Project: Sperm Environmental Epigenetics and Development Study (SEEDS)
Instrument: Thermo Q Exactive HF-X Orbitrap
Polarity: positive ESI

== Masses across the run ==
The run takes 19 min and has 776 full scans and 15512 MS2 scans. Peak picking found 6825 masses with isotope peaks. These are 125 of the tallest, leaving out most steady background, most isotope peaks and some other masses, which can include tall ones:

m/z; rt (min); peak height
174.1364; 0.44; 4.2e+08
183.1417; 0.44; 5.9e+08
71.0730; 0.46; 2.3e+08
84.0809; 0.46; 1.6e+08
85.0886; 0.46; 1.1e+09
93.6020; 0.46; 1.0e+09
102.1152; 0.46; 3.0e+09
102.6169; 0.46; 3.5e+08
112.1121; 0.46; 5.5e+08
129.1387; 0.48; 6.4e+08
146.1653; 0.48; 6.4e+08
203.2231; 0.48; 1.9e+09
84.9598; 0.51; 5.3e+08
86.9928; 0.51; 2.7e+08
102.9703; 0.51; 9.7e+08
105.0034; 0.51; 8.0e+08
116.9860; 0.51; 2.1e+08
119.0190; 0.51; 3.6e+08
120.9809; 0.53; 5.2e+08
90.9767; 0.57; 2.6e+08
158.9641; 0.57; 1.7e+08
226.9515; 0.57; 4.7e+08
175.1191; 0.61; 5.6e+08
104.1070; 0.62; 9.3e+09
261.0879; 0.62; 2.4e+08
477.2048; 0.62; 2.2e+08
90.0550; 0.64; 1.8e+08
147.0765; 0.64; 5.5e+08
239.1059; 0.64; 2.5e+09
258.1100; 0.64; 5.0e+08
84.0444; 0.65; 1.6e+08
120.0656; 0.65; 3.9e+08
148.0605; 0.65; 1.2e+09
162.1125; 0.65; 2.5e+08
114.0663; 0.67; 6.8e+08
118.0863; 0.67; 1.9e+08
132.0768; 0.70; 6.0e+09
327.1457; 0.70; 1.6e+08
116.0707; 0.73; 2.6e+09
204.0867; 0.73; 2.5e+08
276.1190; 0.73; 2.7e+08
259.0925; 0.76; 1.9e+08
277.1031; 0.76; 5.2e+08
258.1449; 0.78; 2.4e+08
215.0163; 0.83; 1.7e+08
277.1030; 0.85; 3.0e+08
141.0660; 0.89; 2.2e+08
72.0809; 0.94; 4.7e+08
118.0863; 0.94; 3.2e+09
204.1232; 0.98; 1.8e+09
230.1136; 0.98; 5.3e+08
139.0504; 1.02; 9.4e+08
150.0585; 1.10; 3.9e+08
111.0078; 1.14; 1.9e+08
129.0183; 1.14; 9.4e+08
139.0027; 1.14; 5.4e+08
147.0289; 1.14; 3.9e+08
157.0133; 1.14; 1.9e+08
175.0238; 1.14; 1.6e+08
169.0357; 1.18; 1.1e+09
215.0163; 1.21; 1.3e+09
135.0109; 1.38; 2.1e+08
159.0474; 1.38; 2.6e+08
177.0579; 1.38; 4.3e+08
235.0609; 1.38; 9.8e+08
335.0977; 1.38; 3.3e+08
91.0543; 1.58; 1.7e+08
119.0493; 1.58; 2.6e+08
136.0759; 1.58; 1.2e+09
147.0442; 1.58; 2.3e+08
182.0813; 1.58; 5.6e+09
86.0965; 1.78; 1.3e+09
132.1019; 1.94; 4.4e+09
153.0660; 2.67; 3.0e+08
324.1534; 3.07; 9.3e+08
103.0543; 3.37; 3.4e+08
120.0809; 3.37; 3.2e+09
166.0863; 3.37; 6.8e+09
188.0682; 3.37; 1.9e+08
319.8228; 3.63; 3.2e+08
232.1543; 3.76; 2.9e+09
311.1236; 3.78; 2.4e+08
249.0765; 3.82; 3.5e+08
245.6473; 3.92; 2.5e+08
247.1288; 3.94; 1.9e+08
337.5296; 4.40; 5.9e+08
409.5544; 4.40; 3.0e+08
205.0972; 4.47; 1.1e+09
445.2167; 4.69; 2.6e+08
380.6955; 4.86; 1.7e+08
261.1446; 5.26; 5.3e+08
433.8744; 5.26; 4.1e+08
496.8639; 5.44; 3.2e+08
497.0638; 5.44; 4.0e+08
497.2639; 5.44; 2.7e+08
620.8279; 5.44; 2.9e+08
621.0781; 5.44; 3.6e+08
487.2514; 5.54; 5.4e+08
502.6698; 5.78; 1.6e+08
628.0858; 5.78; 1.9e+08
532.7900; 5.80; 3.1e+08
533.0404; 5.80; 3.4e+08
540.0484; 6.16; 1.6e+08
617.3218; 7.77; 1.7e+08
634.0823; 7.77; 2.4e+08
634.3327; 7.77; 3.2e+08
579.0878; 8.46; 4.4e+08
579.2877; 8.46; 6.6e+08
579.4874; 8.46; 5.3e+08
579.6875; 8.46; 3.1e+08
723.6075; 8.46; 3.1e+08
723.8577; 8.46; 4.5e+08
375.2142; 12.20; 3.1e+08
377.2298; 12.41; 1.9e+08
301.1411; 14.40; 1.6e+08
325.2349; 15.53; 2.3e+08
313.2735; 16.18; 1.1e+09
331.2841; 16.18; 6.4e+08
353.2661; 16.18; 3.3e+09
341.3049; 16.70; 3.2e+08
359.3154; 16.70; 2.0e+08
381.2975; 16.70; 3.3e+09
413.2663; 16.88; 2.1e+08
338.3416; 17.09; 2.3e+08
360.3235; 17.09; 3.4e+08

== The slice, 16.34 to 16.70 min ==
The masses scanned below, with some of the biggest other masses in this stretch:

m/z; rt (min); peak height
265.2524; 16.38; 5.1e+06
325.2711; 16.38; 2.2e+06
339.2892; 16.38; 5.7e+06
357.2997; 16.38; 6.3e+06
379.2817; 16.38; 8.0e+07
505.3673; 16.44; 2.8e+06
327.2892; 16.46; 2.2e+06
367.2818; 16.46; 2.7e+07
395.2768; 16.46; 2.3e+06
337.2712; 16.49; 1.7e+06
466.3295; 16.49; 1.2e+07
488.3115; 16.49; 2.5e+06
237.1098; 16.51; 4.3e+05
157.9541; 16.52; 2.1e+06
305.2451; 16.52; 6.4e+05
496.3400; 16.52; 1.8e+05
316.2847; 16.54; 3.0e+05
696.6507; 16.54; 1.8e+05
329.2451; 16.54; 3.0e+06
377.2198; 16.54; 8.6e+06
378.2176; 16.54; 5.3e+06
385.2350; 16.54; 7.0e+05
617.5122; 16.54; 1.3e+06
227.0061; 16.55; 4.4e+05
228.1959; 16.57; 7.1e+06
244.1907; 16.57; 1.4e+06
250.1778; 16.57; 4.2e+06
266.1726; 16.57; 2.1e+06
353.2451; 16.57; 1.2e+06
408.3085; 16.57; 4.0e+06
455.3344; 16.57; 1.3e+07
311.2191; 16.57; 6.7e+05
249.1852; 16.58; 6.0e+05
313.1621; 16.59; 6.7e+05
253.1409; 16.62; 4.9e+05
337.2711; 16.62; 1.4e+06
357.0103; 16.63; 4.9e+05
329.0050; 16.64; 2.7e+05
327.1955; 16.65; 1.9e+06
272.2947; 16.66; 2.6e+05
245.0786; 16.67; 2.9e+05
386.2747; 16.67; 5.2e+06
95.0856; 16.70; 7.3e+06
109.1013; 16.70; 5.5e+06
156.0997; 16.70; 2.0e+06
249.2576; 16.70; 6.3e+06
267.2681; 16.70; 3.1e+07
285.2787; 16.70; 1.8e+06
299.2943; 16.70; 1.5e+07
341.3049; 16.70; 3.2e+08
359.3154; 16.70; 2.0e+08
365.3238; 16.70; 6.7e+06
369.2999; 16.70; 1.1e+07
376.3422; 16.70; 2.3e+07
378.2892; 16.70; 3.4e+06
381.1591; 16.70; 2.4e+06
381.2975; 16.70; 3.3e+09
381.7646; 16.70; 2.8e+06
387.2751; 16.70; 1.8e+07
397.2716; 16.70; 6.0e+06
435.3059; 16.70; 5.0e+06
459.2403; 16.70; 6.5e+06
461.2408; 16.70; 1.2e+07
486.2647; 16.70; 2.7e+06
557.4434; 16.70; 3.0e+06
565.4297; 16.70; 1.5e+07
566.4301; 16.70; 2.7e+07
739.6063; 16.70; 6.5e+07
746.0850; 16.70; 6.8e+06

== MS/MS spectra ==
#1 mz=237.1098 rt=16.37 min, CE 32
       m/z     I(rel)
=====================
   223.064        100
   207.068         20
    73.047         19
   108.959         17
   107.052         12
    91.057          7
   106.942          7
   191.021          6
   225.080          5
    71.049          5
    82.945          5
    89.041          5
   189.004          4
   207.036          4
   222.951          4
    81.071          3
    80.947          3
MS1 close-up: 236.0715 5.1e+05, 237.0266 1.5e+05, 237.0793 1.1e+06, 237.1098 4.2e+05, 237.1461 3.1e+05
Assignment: Likely siloxane background ion. (p = 0.95) The spectrum may be mixed.

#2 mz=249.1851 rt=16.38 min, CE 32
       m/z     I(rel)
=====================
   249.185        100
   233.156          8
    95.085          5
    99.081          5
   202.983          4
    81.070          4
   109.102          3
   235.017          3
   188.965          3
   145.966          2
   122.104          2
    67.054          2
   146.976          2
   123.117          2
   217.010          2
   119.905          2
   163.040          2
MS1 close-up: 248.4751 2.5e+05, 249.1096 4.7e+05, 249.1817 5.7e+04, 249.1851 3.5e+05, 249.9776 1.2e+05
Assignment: Tentative composition C16H25O2+. The spectrum may be mixed.

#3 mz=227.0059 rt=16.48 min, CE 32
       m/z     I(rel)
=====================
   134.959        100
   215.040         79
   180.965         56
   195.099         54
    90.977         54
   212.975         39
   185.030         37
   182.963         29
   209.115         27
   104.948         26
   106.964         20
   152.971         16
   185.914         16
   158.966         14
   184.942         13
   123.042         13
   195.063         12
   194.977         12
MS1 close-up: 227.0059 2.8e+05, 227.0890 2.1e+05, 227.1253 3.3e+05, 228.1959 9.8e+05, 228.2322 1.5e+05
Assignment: Probably not a sample metabolite as such: nickel adduct ion, NiC6H12NO3Na+. (p = 0.52) The spectrum may be mixed.

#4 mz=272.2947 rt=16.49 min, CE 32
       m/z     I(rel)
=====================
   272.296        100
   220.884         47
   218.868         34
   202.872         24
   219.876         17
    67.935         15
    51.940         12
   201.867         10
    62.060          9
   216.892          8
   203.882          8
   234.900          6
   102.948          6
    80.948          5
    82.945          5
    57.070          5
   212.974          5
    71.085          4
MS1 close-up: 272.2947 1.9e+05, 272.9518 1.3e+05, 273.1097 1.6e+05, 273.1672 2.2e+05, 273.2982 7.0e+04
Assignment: Likely inorganic or metal-containing ion. This scan alone may not settle the call. (p = 0.78)

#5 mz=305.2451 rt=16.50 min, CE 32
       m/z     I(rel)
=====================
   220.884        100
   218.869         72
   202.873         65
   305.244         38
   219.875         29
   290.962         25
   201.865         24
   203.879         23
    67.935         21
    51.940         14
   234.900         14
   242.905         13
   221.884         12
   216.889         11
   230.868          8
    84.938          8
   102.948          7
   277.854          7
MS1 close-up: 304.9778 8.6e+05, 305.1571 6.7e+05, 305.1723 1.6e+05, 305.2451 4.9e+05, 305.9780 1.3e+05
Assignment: Composition C18H34NaO2+; not identified further. Another ion of the same compound would help confirm this. Some main peaks are unassigned, so the spectrum may be mixed. The spectrum may be mixed.

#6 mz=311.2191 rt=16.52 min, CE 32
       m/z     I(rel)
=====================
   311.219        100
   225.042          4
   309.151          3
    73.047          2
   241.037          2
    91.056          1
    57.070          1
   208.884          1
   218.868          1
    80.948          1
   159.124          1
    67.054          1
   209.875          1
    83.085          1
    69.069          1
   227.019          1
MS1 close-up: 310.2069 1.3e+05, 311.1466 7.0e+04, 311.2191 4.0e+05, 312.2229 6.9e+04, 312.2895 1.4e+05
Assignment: Probably not a sample metabolite as such: magnesium adduct ion, MgC18H32ONa+. (p = 0.97)

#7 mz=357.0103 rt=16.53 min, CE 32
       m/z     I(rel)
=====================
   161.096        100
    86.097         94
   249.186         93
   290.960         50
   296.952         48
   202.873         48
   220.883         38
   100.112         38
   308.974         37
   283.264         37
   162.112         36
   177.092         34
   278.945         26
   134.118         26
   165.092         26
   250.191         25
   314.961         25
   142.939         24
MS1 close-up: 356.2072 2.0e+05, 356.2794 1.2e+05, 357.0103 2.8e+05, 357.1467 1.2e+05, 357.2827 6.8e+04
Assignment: Likely inorganic or metal-containing ion. This scan alone may not settle the call. (p = 0.78) The spectrum may be mixed.

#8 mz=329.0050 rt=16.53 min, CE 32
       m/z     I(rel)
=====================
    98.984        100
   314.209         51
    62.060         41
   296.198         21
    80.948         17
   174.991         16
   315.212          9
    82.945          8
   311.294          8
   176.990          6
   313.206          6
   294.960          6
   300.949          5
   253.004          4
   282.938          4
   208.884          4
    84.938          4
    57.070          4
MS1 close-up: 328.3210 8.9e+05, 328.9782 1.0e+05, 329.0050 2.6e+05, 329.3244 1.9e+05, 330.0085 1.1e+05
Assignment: Likely inorganic or metal-containing ion. This scan alone may not settle the call. (p = 0.78) The spectrum may be mixed.

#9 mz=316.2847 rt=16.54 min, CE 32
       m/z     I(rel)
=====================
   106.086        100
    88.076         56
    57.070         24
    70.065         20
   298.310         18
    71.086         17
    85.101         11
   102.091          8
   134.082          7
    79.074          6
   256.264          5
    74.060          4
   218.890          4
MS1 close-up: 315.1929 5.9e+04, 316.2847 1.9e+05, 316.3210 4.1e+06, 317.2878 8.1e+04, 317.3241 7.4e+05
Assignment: C18H38NO3+; most likely C18H37NO3 as [M+H]+. No structure assigned. (p = 0.70) The spectrum may be mixed.
Peaks:
57.070: C4H9+
70.065: C4H8N+
71.086: C5H11+
74.060: C3H8NO+
85.101: C6H13+
88.076: C4H10NO+
102.091: C5H12NO+
106.086: C4H12NO2+
134.082: C5H12NO3+
256.264: C16H34NO+ (loss of C2H4O2)
Structure candidates for C18H37NO3 [M+H]+, most likely first:
N,N-bis(2-hydroxyethyl)tetradecanamide, CCCCCCCCCCCCCC(=O)N(CCO)CCO: 0.25
not listed: 0.75

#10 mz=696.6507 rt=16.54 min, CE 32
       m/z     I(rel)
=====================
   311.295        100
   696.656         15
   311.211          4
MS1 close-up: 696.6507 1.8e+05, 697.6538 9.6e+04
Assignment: Tentative composition C43H86NO5+. (p = 0.59).
Peaks:
311.295: C20H39O2+
696.656: C43H86NO5+ (precursor)
Structure candidates for C43H86NO5 [M]+, most likely first:
2-hydroxyethyl-methyl-bis(2-octadecanoyloxyethyl)azanium, CCCCCCCCCCCCCCCCCC(=O)OCC[N+](C)(CCO)CCOC(=O)CCCCCCCCCCCCCCCCC: 0.35
not listed: 0.65

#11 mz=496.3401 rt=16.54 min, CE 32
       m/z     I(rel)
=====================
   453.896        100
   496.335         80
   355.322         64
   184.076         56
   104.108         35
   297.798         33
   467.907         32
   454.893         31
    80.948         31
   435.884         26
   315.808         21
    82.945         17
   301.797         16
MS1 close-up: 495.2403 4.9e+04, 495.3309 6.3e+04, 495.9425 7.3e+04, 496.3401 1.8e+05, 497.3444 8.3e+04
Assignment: Formula only (level 4): ion C24H51NO7P+; adduct uncertain.
Peaks:
104.108: C5H14NO+
184.076: C12H10NO+
355.322: C22H43O3+
496.335: C24H51NO7P+ (precursor)

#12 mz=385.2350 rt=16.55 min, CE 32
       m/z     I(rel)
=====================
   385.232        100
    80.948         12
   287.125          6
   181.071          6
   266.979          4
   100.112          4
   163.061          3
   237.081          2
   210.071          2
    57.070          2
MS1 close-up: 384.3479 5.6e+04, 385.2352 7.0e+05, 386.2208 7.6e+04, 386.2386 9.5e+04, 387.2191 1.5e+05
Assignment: Fragments with one fitting formula: 163.061 C7H7N4O+, 100.112 C6H14N+, 57.070 C4H9+.

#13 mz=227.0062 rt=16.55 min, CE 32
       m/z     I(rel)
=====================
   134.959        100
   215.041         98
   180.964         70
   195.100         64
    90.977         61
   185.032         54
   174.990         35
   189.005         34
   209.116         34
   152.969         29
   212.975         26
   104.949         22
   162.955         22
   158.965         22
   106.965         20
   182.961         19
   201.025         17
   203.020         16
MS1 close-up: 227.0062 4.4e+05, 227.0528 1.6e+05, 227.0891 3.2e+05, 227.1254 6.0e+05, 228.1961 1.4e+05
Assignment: Probably not a sample metabolite as such: nickel adduct ion, NiC6H12NO3Na+. (p = 0.52) The spectrum may be mixed.

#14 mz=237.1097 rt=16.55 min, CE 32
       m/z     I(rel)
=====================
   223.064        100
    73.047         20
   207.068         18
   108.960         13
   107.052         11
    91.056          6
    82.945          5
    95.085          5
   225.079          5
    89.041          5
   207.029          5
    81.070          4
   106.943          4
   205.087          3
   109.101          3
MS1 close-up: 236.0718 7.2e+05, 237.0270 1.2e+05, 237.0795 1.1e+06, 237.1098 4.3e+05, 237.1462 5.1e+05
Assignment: Likely siloxane background ion. (p = 0.95) The spectrum may be mixed.

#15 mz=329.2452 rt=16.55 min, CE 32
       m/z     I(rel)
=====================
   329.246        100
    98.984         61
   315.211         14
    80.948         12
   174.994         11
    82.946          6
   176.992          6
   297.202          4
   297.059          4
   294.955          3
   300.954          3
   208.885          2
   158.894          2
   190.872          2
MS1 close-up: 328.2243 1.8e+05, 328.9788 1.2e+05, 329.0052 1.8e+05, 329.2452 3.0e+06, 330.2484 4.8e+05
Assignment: C20H34NaO2+; most likely C20H34O2 as [M+Na]+. No structure assigned. Another ion of the same compound would help confirm this. (p = 0.77)

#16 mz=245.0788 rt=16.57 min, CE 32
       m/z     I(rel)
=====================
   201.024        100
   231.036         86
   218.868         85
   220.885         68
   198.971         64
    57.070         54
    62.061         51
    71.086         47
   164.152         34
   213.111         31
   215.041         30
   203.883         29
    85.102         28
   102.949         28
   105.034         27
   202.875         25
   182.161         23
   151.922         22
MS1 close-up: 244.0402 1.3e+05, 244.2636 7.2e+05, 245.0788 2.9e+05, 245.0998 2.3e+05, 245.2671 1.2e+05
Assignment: Fragments with one fitting formula: 85.102 C6H13+, 71.086 C5H11+, 62.061 C2H8NO+, 57.070 C4H9+. The spectrum may be mixed.

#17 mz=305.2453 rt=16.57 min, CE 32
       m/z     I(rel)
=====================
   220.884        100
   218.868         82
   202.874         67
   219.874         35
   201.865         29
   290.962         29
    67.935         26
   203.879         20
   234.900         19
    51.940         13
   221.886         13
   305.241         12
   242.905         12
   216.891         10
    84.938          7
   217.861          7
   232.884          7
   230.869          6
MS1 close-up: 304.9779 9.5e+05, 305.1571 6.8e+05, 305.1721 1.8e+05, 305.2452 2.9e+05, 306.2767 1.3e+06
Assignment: Composition C18H34NaO2+; not identified further. Another ion of the same compound would help confirm this. Some main peaks are unassigned, so the spectrum may be mixed. The spectrum may be mixed.

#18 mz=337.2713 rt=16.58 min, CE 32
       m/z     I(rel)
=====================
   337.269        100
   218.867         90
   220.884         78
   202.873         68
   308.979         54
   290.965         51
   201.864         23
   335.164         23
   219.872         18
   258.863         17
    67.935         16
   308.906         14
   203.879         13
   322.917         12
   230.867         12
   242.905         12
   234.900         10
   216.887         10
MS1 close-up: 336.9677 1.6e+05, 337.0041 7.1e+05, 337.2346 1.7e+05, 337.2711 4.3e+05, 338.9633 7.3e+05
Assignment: No confident match or formula. The spectrum may be mixed.

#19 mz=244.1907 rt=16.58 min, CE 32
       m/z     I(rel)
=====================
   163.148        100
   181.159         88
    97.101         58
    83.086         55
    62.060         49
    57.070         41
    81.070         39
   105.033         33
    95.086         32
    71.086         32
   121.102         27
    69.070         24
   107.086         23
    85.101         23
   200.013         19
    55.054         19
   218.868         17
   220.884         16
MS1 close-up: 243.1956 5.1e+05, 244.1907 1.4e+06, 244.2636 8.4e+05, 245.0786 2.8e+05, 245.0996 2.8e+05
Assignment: Composition C13H26NO3+; not identified further. (p = 1.00).
Peaks:
55.054: C4H7+
57.070: C4H9+
62.060: C2H8NO+
69.070: C5H9+
71.086: C5H11+
81.070: C6H9+
83.086: C6H11+
85.101: C6H13+
95.086: C7H11+
97.101: C7H13+
105.033: C7H5O+
107.086: C8H11+
121.102: C9H13+
163.148: C12H19+
181.159: C12H21O+ (loss of CH5NO2)

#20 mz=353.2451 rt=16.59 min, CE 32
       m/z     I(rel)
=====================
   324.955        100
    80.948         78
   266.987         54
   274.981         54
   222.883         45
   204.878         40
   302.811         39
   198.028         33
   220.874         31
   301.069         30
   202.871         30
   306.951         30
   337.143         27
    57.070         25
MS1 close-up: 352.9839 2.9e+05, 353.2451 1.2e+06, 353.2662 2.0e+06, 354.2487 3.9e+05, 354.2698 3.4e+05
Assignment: Composition C22H34NaO2+; not identified further. Another ion of the same compound would help confirm this. The spectrum may be mixed.

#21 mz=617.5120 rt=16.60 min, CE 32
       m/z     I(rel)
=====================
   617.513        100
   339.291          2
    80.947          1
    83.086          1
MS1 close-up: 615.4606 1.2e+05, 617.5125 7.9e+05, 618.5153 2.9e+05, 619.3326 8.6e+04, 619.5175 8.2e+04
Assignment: Tentative composition C37H70NaO5+.
Peaks:
83.086: C6H11+
339.291: C21H39O3+
617.513: C37H70NaO5+ (precursor)

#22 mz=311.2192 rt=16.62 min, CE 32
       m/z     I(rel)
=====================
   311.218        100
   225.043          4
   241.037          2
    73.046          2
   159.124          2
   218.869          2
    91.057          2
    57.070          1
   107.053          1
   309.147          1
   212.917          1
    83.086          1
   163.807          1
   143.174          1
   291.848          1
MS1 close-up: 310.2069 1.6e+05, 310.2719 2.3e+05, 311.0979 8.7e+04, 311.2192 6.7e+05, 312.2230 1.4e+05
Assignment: Probably not a sample metabolite as such: magnesium adduct ion, MgC18H32ONa+. (p = 0.97)

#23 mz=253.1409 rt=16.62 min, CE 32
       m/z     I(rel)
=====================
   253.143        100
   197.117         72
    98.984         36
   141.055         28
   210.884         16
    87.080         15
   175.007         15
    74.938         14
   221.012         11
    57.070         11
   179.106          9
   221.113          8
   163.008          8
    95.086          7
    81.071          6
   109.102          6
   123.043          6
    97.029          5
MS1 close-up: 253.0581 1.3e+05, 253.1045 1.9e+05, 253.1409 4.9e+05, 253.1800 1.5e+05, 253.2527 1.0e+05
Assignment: Fragments with one fitting formula: 95.086 C7H11+, 87.080 C5H11O+, 57.070 C4H9+. The spectrum may be mixed.

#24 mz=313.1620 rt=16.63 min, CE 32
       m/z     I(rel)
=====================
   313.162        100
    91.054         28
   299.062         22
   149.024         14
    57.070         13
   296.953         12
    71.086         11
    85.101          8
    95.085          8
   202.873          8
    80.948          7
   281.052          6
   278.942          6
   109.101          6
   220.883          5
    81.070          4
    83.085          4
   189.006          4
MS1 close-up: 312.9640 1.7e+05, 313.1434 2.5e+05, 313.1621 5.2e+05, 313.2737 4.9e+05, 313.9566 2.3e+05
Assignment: Fragments with one fitting formula: 109.101 C8H13+, 95.085 C7H11+, 91.054 C7H7+, 85.101 C6H13+, 83.085 C6H11+, 81.070 C6H9+, 71.086 C5H11+, 57.070 C4H9+. Often a marker: 91.054 (benzyl or tropylium); isomers are possible. The spectrum may be mixed.

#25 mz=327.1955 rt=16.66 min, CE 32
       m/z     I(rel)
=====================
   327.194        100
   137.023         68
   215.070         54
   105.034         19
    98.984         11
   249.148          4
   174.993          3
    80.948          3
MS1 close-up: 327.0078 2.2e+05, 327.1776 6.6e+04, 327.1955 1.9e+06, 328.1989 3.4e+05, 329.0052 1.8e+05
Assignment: [M+H]+ of C21H26O3: Octabenzone, CCCCCCCCOc1ccc(C(=O)c2ccccc2)c(O)c1. (p = 0.93). Class: Benzene and substituted derivatives.
Peaks:
105.034: C7H5O+ benzoyl
137.023: C7H5O3+
215.070: C13H11O3+ from *Oc1ccc(C(=O)c2ccccc2)c(O)c1
249.148: C15H21O3+ (loss of C6H6)
327.194: C21H27O3+ (precursor)
Structure candidates for C21H26O3 [M+H]+, most likely first:
Octabenzone, CCCCCCCCOc1ccc(C(=O)c2ccccc2)c(O)c1: 0.93
not listed: 0.07

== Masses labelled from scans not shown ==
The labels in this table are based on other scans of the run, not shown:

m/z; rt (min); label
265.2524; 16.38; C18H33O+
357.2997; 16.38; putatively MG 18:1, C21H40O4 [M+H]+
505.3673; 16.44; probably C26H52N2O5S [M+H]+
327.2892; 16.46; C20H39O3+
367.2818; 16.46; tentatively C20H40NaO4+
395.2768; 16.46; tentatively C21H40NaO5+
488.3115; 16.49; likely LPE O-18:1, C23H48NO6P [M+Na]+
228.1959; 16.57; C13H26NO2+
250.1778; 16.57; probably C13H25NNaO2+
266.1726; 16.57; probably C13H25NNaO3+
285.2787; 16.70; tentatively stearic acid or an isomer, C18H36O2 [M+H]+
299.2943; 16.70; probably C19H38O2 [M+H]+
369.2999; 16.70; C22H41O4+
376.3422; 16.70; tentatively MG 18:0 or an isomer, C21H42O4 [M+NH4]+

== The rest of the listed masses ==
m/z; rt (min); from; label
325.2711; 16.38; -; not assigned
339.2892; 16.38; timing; probably [M+H-H2O]+ of the molecule that gives 357.2997 (putatively MG 18:1)
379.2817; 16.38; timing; probably [M+Na]+ of the molecule that gives 357.2997 (putatively MG 18:1)
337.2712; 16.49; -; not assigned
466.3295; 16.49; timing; probably [M+H]+ of the molecule that gives 488.3115 (likely LPE O-18:1)
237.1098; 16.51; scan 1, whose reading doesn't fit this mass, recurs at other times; not assigned (perhaps background, or a peak's tail)
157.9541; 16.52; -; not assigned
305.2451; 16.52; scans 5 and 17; probably C18H34NaO2+ (the spectrum may be mixed)
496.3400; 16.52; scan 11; C24H51NO7P+
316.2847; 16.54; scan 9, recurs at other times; probably C18H37NO3 [M+H]+ (the spectrum may be mixed) (perhaps background, or a peak's tail)
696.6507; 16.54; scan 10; tentatively C43H86NO5+
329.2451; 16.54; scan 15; probably C20H34O2 [M+Na]+
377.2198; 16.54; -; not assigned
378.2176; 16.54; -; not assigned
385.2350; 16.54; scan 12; not assigned
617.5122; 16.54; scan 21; tentatively C37H70NaO5+
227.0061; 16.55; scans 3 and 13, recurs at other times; probably a nickel adduct ion (perhaps background, or a peak's tail)
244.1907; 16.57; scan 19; C13H26NO3+
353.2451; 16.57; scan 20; probably C22H34NaO2+ (the spectrum may be mixed)
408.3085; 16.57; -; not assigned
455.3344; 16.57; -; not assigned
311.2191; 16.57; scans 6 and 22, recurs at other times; probably a magnesium adduct ion (perhaps background, or a peak's tail)
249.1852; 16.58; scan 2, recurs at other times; tentatively C16H25O2+ (the spectrum may be mixed) (perhaps background, or a peak's tail)
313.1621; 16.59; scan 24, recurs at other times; not assigned (perhaps background, or a peak's tail)
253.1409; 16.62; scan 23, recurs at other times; not assigned (perhaps background, or a peak's tail)
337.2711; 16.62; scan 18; not assigned
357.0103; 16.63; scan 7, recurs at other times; probably an inorganic or metal-containing ion (perhaps background, or a peak's tail)
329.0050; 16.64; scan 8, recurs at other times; probably an inorganic or metal-containing ion (perhaps background, or a peak's tail)
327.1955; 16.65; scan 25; Octabenzone, C21H26O3 [M+H]+, usually a lab contaminant
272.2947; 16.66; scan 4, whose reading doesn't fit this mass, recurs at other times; not assigned (perhaps background, or a peak's tail)
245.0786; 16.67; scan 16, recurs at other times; not assigned (perhaps background, or a peak's tail)
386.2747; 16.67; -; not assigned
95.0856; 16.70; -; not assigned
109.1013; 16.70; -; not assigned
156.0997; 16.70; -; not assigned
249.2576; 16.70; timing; probably [M+H-2H2O]+ of the molecule that gives 285.2787 (tentatively stearic acid or an isomer)
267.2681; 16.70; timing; probably [M+H-H2O]+ of the molecule that gives 285.2787 (tentatively stearic acid or an isomer)
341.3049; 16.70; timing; probably [M+H-H2O]+ of the molecule that gives 376.3422 (tentatively MG 18:0 or an isomer)
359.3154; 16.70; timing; probably [M+H]+ of the molecule that gives 376.3422 (tentatively MG 18:0 or an isomer)
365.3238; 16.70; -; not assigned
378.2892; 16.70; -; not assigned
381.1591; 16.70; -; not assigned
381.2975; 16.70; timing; probably [M+Na]+ of the molecule that gives 376.3422 (tentatively MG 18:0 or an isomer)
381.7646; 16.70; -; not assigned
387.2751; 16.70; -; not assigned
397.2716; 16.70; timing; probably [M+K]+ of the molecule that gives 376.3422 (tentatively MG 18:0 or an isomer)
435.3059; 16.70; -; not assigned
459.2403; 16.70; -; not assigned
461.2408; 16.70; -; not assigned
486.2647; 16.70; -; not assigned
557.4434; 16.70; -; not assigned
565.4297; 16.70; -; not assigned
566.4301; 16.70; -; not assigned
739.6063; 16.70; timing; probably [2M+Na]+ of the molecule that gives 376.3422 (tentatively MG 18:0 or an isomer)
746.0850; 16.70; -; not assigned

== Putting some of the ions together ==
- At 16.38 min, 3 masses probably come from one molecule, putatively MG 18:1 (C21H40O4): 357.2997 [M+H]+, 379.2817 [M+Na]+ and 339.2892 [M+H-H2O]+.
- At 16.49 min, 2 masses probably come from one molecule, likely LPE O-18:1 (C23H48NO6P): 488.3115 [M+Na]+ and 466.3295 [M+H]+.
- At 16.70 min, 6 masses probably come from one molecule, tentatively MG 18:0 or an isomer (C21H42O4): 376.3422 [M+NH4]+, 359.3154 [M+H]+, 381.2975 [M+Na]+, 397.2716 [M+K]+, 341.3049 [M+H-H2O]+ and 739.6063 [2M+Na]+.
- At 16.70 min, 3 masses probably come from one molecule, tentatively stearic acid or an isomer (C18H36O2): 285.2787 [M+H]+, 267.2681 [M+H-H2O]+ and 249.2576 [M+H-2H2O]+.